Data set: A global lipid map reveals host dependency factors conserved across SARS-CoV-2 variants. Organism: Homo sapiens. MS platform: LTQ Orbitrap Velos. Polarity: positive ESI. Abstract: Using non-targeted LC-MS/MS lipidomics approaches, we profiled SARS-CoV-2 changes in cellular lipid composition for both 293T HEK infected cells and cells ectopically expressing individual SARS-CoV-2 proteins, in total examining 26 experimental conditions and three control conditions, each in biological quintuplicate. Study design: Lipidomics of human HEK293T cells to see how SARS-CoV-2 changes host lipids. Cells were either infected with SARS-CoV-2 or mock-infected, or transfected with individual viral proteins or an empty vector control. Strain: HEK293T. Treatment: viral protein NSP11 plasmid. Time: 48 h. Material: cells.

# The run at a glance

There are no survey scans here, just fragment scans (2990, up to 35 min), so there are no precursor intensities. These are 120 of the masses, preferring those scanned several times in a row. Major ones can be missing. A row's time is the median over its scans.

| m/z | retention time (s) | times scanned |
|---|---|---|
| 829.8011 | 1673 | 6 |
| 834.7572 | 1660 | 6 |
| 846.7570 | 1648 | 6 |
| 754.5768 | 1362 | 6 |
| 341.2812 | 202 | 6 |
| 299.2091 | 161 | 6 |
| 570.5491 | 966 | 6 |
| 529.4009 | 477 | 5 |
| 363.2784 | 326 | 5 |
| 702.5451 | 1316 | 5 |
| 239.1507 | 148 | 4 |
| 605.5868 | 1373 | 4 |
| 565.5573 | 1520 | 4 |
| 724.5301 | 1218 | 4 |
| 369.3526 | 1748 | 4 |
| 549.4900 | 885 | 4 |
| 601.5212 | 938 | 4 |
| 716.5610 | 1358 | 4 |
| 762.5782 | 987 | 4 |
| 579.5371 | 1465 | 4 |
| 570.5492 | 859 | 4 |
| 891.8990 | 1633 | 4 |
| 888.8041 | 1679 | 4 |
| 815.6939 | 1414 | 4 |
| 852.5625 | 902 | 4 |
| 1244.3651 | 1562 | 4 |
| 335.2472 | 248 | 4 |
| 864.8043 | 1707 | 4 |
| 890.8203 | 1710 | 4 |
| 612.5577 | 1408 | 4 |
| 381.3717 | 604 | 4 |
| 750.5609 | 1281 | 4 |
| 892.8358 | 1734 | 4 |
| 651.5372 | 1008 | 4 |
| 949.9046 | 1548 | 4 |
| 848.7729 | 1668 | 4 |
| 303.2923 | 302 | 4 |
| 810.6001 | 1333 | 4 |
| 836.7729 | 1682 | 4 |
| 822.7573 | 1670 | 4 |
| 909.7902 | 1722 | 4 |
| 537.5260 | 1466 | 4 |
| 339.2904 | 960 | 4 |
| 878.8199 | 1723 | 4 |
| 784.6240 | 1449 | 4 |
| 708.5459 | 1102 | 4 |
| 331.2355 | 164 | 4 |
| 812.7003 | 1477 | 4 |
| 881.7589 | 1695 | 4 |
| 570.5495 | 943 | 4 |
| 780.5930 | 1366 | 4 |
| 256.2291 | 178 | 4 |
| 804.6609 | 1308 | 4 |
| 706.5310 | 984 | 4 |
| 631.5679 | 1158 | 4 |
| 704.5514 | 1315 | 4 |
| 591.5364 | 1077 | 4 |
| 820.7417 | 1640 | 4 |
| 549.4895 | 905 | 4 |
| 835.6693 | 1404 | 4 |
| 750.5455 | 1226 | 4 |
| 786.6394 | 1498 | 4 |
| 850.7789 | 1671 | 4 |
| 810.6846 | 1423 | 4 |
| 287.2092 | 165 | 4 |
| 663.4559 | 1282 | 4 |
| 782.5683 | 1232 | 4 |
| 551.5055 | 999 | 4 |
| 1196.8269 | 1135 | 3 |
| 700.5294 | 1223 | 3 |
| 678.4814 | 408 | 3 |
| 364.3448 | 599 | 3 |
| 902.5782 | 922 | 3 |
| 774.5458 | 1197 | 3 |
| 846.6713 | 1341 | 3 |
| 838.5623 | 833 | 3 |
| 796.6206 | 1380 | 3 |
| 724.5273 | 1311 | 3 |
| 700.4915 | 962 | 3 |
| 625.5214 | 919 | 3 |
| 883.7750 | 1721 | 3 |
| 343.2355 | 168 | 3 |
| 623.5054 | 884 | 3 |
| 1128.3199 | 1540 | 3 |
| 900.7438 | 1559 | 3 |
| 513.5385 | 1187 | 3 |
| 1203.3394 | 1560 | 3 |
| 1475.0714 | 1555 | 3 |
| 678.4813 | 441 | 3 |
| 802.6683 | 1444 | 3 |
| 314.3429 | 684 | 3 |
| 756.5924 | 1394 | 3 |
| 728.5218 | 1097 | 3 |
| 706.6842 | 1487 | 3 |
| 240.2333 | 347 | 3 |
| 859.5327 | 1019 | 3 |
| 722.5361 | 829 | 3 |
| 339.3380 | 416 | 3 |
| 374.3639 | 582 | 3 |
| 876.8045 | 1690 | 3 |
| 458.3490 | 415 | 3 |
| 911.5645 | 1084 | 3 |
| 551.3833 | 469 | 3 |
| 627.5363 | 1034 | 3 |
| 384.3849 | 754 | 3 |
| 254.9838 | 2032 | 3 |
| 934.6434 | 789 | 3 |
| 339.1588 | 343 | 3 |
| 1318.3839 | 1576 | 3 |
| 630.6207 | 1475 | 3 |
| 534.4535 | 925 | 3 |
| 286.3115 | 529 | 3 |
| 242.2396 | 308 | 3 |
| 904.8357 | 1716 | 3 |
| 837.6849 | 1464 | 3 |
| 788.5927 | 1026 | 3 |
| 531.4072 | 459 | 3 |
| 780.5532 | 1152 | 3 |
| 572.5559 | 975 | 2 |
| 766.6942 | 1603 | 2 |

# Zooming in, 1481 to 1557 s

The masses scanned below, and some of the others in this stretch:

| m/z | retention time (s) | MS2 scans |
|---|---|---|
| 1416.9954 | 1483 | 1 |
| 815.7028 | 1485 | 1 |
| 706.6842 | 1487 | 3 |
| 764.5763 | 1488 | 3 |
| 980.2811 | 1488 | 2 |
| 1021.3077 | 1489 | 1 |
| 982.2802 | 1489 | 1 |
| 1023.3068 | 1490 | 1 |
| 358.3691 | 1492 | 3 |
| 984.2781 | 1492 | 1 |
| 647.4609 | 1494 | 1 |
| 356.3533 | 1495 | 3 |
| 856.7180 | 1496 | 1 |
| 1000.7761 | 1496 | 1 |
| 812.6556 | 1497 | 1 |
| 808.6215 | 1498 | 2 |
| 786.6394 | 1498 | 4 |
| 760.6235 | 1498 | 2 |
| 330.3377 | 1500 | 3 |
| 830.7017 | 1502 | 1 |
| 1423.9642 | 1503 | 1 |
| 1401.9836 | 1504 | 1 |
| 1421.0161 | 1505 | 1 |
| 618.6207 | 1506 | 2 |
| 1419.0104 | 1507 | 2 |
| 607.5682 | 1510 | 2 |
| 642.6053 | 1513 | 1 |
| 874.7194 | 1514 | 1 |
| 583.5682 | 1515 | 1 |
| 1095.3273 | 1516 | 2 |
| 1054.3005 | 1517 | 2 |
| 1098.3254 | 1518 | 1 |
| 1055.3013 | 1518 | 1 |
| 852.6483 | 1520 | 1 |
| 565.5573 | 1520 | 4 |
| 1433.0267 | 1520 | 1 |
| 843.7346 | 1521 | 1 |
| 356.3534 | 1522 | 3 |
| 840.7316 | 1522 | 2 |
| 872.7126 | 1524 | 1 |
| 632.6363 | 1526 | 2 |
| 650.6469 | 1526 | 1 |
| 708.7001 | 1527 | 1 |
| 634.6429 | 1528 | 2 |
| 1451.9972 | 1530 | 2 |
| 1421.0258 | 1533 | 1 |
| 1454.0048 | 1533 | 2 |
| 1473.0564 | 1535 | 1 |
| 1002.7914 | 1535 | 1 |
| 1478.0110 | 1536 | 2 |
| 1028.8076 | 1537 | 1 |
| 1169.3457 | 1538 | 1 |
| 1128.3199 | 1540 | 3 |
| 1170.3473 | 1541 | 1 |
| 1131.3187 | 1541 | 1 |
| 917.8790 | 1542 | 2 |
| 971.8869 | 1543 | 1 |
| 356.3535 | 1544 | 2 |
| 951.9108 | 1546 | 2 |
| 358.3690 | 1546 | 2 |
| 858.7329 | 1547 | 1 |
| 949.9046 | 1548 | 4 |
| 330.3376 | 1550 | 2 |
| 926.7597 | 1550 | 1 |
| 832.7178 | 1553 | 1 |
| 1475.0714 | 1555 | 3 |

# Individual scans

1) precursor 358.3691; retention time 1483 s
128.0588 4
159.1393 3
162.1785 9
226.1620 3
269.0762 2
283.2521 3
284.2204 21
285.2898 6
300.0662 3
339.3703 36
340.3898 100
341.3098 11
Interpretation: Composition C22H48NO2+; not identified further. A better scan would help confirm this. Much of the strong signal is not assigned to this ion.

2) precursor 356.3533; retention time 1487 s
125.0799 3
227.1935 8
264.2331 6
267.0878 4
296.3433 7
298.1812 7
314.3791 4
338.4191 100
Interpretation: Composition C22H46NO2+; not identified further. A better scan would help confirm this. Much of the strong signal is not assigned to this ion.

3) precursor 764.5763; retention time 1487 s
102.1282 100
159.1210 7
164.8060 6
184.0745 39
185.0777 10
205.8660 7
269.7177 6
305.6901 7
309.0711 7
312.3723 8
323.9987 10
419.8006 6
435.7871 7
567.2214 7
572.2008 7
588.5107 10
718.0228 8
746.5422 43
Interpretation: By mass alone: 102.1282 C6H16N+.

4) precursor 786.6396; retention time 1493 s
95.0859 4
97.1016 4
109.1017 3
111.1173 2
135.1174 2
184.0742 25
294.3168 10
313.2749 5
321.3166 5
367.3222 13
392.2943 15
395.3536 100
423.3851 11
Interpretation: Tentatively the lipid PE O-40:2 (C45H88NO7P, [M+H]+).
Peak formulas, by exact mass:
  95.0859: C7H11+
  97.1016: C7H13+
  184.0742: C5H15NO4P+
  294.3168: C20H40N+
  313.2749: C19H37O3+
  321.3166: C22H41O+
  367.3222: C23H43O3+
  392.2943: C20H43NO4P+
  395.3536: C25H47O3+
  423.3851: C27H51O3+

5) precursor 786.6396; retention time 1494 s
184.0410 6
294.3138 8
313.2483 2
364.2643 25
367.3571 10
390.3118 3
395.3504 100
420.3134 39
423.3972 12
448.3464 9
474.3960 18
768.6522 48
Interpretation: Best ion formula, uncertain: C45H89NO7P+. A better scan would help confirm this.

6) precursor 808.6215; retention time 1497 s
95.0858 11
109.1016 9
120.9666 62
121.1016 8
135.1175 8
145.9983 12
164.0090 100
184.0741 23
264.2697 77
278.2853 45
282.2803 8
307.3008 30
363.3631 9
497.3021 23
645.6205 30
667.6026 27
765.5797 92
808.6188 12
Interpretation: Elutes with scan 4, and the two masses fit one molecule, C45H88NO7P, as [M+H]+ there and [M+Na]+ here. The ion is then C45H88NNaO7P+.
Peak formulas, by exact mass:
  95.0858: C7H11+
  109.1016: C8H13+
  121.1016: C9H13+
  135.1175: C10H15+
  145.9983: C2H6NNaO3P+
  164.0090: C2H8NNaO4P+
  264.2697: C18H34N+
  278.2853: C19H36N+
  282.2803: C18H36NO+
  307.3008: C21H39O+
  363.3631: C25H47O+
  497.3021: C25H47NaO6P+
  645.6205: C43H81O3+
  667.6026: C43H80NaO3+
  765.5797: C43H83NaO7P+ loss of C2H5N
  808.6188: C45H88NNaO7P+ precursor

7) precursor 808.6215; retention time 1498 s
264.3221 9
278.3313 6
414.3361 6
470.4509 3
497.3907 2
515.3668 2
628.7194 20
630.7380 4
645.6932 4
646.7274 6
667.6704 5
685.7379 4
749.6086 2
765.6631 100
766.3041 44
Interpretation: Elutes with scan 4, and the two masses fit one molecule, C45H88NO7P, as [M+H]+ there and [M+Na]+ here. From this scan alone: Best ion formula, uncertain: C47H87NO7P+. A better scan would help confirm this. Much of the strong signal is not assigned to this ion.

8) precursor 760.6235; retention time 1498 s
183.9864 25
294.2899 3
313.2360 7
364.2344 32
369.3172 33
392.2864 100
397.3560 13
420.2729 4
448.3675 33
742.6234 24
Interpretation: Best ion formula, uncertain: C43H87NO7P+. A better scan would help confirm this.
Peak formulas, by exact mass:
  369.3172: C26H41O+

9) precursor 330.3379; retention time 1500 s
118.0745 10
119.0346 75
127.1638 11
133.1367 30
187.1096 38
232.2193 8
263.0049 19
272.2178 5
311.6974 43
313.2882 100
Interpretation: Best ion formula, uncertain: C20H44NO2+. Much of the strong signal is not assigned to this ion.

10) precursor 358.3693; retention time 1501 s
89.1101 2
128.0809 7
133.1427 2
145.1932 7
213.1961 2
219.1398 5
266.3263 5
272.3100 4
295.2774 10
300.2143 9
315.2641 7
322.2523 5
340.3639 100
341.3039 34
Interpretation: Best ion formula, uncertain: C22H48NO2+.

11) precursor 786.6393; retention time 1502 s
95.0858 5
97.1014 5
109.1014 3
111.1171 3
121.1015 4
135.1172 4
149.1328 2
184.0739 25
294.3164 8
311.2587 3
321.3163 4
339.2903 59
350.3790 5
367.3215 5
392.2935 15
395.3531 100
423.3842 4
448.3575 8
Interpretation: Tentatively the lipid PE O-40:2 (C45H88NO7P, [M+H]+).
Peak formulas, by exact mass:
  95.0858: C7H11+
  97.1014: C7H13+
  121.1015: C9H13+
  135.1172: C10H15+
  184.0739: C5H15NO4P+
  294.3164: C20H40N+
  339.2903: C21H39O3+
  350.3790: C24H48N+
  367.3215: C23H43O3+
  392.2935: C20H43NO4P+
  395.3531: C25H47O3+
  448.3575: C24H51NO4P+

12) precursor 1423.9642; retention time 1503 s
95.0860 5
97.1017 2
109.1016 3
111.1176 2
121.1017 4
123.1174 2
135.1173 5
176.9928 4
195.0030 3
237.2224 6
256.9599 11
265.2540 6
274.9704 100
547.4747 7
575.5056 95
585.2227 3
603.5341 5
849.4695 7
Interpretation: Tentatively the lipid CL 68:4 (C77H142O17P2, [M+Na]+).
Peak formulas, by exact mass:
  95.0860: C7H11+
  135.1173: C10H15+
  237.2224: C16H29O+
  256.9599: C3H8NaO8P2+
  265.2540: C18H33O+
  274.9704: C3H10NaO9P2+

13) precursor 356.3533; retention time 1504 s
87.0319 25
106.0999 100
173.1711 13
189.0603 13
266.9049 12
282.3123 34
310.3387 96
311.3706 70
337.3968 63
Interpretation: Composition C22H46NO2+; not identified further. Much of the strong signal is not assigned to this ion.

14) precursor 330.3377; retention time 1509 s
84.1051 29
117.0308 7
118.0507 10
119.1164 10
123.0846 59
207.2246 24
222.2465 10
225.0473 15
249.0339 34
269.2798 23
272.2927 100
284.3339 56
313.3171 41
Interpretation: Best ion formula, uncertain: C20H44NO2+. Much of the strong signal is not assigned to this ion.

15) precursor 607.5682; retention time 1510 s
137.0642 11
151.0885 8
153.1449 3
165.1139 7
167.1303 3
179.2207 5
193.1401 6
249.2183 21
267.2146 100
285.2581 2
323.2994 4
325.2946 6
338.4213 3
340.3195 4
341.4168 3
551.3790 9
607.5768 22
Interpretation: Composition C39H75O4+; not identified further. A better scan would help confirm this. Much of the strong signal is not assigned to this ion.

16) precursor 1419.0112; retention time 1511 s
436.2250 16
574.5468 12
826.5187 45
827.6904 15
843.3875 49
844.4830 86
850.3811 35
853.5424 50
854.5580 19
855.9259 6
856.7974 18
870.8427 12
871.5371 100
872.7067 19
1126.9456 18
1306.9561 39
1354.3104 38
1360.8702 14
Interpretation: Appears at about the same time as scan 12, and the two masses fit one molecule, C77H142O17P2, as [M+Na]+ there and [M+NH4]+ here. So this ion is probably C77H146NO17P2+.

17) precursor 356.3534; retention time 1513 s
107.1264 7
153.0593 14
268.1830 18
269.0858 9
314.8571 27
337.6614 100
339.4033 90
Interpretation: Composition C22H46NO2+; not identified further. Much of the strong signal is not assigned to this ion.

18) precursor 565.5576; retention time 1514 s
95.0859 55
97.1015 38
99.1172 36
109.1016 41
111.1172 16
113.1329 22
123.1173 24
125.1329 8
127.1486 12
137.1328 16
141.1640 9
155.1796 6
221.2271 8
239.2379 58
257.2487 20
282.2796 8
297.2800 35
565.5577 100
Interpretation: Ranked ion formulas (unconfirmed): C37H73O3+, score 0.82. If right, neutral C37H72O3, [M+H]+. Assuming C37H73O3+: fragment formulas: 297.2800 C19H37O2+, 257.2487 C16H33O2+, 239.2379 C16H31O+, 221.2271 C16H29+, 155.1796 C11H23+, 141.1640 C10H21+, 137.1328 C10H17+, 127.1486 C9H19+, 125.1329 C9H17+, 123.1173 C9H15+, 113.1329 C8H17+, 111.1172 C8H15+, 109.1016 C8H13+, 99.1172 C7H15+, 97.1015 C7H13+, 95.0859 C7H11+.

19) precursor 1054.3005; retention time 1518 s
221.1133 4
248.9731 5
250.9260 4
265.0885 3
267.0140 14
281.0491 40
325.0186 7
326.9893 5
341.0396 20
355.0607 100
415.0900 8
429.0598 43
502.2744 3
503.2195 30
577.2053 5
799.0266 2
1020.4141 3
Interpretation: Reads as siloxane background ion. A better scan would help confirm this.

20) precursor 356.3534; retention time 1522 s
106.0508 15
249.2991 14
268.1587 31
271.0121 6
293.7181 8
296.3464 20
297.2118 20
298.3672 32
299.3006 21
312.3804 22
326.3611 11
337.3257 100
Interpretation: Composition C22H46NO2+; not identified further.

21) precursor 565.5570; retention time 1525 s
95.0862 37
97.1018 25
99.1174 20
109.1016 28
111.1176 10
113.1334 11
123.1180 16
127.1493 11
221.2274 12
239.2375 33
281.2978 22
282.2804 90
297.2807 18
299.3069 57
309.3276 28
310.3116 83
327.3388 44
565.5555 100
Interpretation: By mass alone: 113.1334 C8H17+, 111.1176 C8H15+, 109.1016 C8H13+, 99.1174 C7H15+, 97.1018 C7H13+, 95.0862 C7H11+.

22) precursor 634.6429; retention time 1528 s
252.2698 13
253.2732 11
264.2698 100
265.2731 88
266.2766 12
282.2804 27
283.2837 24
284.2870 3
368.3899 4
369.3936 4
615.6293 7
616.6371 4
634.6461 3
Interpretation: Reads as inorganic or metal-containing ion. A better scan would help confirm this.

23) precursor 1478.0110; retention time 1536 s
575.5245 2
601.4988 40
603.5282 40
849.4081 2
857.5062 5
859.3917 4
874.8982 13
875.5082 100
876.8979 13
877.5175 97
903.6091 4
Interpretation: Best ion formula, uncertain: C81H148NaO17P2+. A better scan would help confirm this. Much of the strong signal is not assigned to this ion.

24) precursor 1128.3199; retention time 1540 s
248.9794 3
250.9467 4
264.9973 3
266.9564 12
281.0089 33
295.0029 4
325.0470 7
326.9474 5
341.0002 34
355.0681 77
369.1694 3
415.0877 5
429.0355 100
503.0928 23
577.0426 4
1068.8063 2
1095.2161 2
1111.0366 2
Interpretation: Reads as siloxane background ion. A better scan would help confirm this.

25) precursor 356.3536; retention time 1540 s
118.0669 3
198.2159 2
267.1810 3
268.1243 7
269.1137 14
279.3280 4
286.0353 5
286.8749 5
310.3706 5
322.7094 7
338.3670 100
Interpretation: Composition C22H46NO2+; not identified further. Much of the strong signal is not assigned to this ion.

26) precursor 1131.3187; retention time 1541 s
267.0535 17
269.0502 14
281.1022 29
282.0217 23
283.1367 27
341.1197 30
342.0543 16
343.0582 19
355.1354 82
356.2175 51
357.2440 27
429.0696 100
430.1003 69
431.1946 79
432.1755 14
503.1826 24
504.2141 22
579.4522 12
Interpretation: Best ion formula, uncertain: C50H60NaO28+.
Peak formulas, by exact mass:
  281.1022: C14H17O6+
  343.0582: C19H12NaO5+
  357.2440: C23H33O3+
  503.1826: C40H23+
  504.2141: C28H33NaO7+•

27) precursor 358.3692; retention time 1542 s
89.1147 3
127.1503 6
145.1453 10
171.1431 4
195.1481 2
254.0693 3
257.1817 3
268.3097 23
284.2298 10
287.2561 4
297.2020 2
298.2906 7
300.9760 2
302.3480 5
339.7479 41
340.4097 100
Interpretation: Best ion formula, uncertain: C22H48NO2+.

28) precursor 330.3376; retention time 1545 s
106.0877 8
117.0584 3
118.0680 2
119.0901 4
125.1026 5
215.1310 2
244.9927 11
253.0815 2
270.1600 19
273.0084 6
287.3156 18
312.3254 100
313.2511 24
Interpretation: Best ion formula, uncertain: C20H44NO2+.

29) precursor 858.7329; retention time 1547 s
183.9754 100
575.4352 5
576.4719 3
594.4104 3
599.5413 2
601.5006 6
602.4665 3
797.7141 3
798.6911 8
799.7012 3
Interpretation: Best ion formula, uncertain: C50H101NO7P+. A better scan would help confirm this.

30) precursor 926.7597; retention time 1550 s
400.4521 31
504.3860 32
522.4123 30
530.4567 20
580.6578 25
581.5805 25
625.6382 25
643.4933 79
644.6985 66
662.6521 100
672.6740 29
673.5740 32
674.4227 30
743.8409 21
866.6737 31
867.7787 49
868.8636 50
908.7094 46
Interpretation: Best ion formula, uncertain: C54H105NO8P+. Another ion of the same compound would help confirm this.

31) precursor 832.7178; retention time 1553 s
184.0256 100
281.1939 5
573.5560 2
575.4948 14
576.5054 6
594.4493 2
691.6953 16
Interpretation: Best ion formula, uncertain: C48H99NO7P+. A better scan would help confirm this.

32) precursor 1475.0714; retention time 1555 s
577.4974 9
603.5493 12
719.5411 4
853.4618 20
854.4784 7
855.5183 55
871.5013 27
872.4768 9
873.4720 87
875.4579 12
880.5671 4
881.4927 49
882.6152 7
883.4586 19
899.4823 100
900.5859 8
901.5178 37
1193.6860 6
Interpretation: Best ion formula, uncertain: C81H154NO17P2+. A better scan would help confirm this. Much of the strong signal is not assigned to this ion.

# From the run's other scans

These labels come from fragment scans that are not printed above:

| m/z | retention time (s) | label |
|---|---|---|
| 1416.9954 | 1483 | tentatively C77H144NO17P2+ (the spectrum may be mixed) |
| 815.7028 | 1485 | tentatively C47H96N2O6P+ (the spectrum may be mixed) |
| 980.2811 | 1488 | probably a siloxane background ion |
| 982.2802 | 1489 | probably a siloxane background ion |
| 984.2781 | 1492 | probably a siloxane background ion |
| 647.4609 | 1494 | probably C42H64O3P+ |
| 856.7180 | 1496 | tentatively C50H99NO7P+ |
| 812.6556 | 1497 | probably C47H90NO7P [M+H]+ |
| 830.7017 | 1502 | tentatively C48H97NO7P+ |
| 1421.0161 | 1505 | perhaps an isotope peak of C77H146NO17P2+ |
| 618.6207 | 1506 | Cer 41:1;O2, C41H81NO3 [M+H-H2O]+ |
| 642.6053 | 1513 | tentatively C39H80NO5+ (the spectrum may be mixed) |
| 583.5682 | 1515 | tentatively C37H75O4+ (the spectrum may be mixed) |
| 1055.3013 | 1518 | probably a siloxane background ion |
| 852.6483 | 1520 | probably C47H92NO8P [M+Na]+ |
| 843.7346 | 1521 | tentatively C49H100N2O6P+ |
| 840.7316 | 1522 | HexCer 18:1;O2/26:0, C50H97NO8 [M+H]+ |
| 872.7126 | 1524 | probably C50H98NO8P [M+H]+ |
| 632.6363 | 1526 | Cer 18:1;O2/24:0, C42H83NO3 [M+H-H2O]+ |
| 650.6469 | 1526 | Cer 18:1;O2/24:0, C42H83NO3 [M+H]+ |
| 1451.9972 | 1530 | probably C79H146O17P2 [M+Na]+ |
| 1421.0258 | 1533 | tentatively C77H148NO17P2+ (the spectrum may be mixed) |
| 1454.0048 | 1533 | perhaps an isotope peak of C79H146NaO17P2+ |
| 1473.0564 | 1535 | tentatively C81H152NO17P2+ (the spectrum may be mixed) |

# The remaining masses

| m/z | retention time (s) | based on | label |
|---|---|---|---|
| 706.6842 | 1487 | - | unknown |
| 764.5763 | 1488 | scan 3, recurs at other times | unknown (perhaps background, or a peak's tail) |
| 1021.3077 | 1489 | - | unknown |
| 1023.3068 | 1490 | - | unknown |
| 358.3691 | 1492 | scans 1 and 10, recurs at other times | probably C22H48NO2+ (the spectrum may be mixed) (perhaps background, or a peak's tail) |
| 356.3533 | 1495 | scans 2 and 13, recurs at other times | probably C22H46NO2+ (the spectrum may be mixed) (perhaps background, or a peak's tail) |
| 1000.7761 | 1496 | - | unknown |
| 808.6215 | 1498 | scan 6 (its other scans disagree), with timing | probably [M+Na]+ of the molecule that gives 786.6394 (tentatively PE O-40:2) |
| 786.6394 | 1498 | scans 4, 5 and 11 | tentatively PE O-40:2, C45H88NO7P [M+H]+ |
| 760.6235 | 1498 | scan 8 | tentatively C43H87NO7P+ |
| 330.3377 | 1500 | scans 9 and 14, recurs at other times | tentatively C20H44NO2+ (the spectrum may be mixed) (perhaps background, or a peak's tail) |
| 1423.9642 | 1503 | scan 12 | tentatively CL 68:4, C77H142O17P2 [M+Na]+ |
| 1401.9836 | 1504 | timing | probably [M+H]+ of the molecule that gives 1423.9642 (tentatively CL 68:4) |
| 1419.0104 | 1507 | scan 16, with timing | probably [M+NH4]+ of the molecule that gives 1423.9642 (tentatively CL 68:4) |
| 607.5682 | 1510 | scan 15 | probably C39H75O4+ (the spectrum may be mixed) |
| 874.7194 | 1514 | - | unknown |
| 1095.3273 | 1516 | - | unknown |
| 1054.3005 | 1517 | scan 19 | probably a siloxane background ion |
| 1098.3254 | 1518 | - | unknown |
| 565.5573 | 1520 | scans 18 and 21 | unknown |
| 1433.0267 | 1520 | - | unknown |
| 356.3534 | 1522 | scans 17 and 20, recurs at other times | probably C22H46NO2+ (the spectrum may be mixed) (perhaps background, or a peak's tail) |
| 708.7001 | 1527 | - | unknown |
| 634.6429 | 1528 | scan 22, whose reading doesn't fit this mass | unknown |
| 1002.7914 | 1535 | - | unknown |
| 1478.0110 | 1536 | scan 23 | tentatively C81H148NaO17P2+ (the spectrum may be mixed) |
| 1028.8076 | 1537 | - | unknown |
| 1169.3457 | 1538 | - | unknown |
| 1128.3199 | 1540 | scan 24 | probably a siloxane background ion |
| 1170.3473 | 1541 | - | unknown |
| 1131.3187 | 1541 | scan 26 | tentatively C50H60NaO28+ |
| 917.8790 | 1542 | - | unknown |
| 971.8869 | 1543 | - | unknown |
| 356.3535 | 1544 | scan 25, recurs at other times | probably C22H46NO2+ (the spectrum may be mixed) (perhaps background, or a peak's tail) |
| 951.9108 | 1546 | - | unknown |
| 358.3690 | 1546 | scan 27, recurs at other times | tentatively C22H48NO2+ (perhaps background, or a peak's tail) |
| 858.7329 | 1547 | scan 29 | tentatively C50H101NO7P+ |
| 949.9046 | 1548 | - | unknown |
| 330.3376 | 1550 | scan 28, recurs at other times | tentatively C20H44NO2+ (perhaps background, or a peak's tail) |
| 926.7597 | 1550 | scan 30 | tentatively C54H105NO8P+ |
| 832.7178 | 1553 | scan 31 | tentatively C48H99NO7P+ |
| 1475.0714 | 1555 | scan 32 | tentatively C81H154NO17P2+ (the spectrum may be mixed) |

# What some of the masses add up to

- At 1498 s, 2 masses probably come from one molecule, tentatively PE O-40:2 (C45H88NO7P): 786.6394 [M+H]+ and 808.6215 [M+Na]+.
- At 1503 s, 3 masses probably come from one molecule, tentatively CL 68:4 (C77H142O17P2): 1423.9642 [M+Na]+, 1401.9836 [M+H]+ and 1419.0104 [M+NH4]+.